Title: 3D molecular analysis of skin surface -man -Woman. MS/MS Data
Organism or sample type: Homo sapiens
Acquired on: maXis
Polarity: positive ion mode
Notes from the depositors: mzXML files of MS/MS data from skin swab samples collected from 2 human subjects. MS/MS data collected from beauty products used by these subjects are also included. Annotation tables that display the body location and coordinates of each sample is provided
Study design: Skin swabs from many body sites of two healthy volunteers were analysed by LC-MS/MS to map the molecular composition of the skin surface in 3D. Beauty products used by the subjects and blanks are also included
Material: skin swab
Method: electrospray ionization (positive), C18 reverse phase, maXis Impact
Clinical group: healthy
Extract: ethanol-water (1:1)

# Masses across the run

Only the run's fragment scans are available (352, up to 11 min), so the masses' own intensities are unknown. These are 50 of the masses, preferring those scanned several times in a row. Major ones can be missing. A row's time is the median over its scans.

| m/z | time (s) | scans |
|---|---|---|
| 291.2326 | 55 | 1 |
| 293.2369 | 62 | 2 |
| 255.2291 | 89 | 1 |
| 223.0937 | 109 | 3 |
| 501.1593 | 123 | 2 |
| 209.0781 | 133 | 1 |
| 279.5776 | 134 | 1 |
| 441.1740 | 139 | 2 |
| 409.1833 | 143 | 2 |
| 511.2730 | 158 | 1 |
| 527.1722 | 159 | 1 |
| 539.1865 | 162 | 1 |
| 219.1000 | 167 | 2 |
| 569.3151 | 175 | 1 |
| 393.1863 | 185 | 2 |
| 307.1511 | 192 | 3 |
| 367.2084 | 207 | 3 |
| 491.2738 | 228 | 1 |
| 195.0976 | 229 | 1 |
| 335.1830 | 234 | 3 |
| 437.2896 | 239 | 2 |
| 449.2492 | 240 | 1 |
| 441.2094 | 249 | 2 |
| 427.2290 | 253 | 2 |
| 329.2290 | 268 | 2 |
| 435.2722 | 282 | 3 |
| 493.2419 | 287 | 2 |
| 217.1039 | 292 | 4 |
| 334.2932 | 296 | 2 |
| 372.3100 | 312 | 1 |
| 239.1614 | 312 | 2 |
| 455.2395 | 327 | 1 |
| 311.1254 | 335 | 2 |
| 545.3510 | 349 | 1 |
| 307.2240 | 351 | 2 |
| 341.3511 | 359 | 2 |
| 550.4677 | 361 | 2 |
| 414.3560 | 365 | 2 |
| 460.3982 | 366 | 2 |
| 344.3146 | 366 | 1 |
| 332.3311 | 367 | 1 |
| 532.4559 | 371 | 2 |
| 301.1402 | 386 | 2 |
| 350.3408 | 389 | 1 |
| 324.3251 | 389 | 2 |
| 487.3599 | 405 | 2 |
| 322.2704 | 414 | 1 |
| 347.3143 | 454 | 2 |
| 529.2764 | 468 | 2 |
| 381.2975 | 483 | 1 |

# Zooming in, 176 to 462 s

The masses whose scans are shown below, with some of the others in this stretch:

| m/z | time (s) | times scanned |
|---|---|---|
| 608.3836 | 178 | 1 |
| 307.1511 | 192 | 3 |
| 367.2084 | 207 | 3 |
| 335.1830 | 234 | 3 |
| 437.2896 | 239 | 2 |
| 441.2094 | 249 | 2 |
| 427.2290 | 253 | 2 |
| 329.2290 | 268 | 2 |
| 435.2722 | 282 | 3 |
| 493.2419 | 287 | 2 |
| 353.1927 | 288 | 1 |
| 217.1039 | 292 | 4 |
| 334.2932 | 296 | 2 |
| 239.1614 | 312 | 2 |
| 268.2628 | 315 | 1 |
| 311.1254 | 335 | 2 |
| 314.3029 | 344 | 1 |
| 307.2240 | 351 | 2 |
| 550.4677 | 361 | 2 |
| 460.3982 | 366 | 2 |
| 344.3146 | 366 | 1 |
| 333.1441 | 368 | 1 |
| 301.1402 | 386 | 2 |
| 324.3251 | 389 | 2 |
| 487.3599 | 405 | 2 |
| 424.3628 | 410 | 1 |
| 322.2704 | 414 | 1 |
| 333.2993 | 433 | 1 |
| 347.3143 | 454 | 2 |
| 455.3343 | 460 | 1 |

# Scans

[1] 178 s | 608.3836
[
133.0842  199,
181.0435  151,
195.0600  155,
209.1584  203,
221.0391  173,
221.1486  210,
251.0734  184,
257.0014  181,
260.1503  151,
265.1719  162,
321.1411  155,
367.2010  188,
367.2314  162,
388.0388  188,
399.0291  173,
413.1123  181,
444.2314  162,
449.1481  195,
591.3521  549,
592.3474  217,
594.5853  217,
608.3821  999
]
Ion formula probably C26H58NO14+. Another ion of the same compound would help confirm this.

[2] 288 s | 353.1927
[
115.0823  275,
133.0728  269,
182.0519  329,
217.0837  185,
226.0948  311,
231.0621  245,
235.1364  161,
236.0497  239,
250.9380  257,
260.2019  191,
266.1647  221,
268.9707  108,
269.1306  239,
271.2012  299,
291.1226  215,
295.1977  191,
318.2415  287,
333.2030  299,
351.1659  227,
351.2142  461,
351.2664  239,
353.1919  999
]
Ion formula probably C17H30NaO6+. Another ion of the same compound would help confirm this. Much of the strong signal is not assigned to this ion.

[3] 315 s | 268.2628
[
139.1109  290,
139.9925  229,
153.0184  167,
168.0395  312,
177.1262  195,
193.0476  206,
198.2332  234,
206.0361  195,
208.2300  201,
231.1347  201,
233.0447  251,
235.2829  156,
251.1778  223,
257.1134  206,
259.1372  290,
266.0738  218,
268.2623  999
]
Ion formula probably C17H34NO+. Another ion of the same compound would help confirm this. Much of the strong signal is not assigned to this ion.

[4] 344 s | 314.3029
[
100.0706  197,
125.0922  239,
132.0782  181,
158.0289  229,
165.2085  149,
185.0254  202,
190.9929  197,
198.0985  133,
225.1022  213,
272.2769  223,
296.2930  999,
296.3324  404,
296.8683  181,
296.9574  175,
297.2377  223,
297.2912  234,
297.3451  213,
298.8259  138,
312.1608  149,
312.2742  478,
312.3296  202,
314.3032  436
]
Ion formula probably C19H40NO2+. This scan alone may not settle the call. Much of the strong signal is not assigned to this ion.

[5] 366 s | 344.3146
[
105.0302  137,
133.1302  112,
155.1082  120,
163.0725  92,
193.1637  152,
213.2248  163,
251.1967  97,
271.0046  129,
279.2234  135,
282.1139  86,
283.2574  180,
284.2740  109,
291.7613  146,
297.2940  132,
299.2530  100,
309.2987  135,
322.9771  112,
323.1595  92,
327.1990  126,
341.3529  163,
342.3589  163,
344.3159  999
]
Ion formula probably C20H42NO3+. This scan alone may not settle the call. Much of the strong signal is not assigned to this ion.

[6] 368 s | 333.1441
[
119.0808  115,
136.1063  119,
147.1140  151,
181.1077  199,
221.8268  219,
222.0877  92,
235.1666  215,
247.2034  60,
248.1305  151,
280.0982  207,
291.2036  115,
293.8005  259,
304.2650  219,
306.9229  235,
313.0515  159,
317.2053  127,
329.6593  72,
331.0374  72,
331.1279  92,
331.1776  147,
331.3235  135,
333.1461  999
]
Ion formula probably C20H22NaO3+. Another ion of the same compound would help confirm this.

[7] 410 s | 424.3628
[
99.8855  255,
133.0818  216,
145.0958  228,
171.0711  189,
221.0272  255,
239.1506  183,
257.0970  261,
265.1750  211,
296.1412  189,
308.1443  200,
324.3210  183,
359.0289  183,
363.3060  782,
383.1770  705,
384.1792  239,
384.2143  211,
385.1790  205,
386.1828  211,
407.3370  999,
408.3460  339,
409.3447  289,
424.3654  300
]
[M+NH4]+ of C22H46O6; a weak lead is Laureth-5, CCCCCCCCCCCCOCCOCCOCCOCCOCCO or something close to it. Much of the strong signal is not assigned to this ion.

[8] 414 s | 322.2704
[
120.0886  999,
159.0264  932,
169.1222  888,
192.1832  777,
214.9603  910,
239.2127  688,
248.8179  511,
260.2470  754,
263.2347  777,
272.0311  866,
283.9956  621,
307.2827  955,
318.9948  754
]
Ion formula probably C18H37NNaO2+. Another ion of the same compound would help confirm this.

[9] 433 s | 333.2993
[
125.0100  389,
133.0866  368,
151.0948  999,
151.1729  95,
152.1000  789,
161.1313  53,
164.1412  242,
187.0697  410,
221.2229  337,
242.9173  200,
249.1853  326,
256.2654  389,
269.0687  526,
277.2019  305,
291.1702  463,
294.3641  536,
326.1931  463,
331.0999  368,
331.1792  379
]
Ion formula probably C19H41O4+. Much of the strong signal is not assigned to this ion.

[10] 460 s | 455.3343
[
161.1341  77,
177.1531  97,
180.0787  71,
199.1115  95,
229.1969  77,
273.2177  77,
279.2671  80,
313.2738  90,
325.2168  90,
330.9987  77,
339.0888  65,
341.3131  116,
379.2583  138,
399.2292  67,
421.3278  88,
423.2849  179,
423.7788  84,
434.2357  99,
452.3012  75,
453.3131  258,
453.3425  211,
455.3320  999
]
Composition C24H48NaO6+; not identified further. Another ion of the same compound would help confirm this.

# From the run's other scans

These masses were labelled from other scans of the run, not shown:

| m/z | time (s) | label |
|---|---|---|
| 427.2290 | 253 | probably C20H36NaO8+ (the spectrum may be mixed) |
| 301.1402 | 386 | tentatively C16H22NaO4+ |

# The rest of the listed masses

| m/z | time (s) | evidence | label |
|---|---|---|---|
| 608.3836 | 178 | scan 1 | tentatively C26H58NO14+ |
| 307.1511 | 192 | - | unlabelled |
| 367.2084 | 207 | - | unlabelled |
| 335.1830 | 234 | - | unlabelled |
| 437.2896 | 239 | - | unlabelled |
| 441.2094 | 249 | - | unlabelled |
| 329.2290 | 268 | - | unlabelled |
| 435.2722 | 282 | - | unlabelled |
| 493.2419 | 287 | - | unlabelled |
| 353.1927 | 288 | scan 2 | tentatively C17H30NaO6+ (the spectrum may be mixed) |
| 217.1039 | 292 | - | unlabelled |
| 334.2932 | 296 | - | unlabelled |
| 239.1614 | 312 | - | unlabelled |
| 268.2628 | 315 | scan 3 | tentatively C17H34NO+ (the spectrum may be mixed) |
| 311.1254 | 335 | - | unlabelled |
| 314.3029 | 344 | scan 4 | tentatively C19H40NO2+ (the spectrum may be mixed) |
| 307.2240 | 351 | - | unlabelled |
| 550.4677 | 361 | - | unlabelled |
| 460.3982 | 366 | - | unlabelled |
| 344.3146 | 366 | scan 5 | tentatively C20H42NO3+ (the spectrum may be mixed) |
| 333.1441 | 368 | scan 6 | tentatively C20H22NaO3+ |
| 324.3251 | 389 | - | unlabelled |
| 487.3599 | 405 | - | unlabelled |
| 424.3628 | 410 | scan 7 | tentatively Laureth-5 or an isomer, C22H46O6 [M+NH4]+ (the spectrum may be mixed), usually a lab contaminant |
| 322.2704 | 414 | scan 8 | tentatively C18H37NNaO2+ |
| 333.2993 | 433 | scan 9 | tentatively C19H41O4+ (the spectrum may be mixed) |
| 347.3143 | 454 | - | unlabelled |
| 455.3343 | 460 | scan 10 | probably C24H48NaO6+ |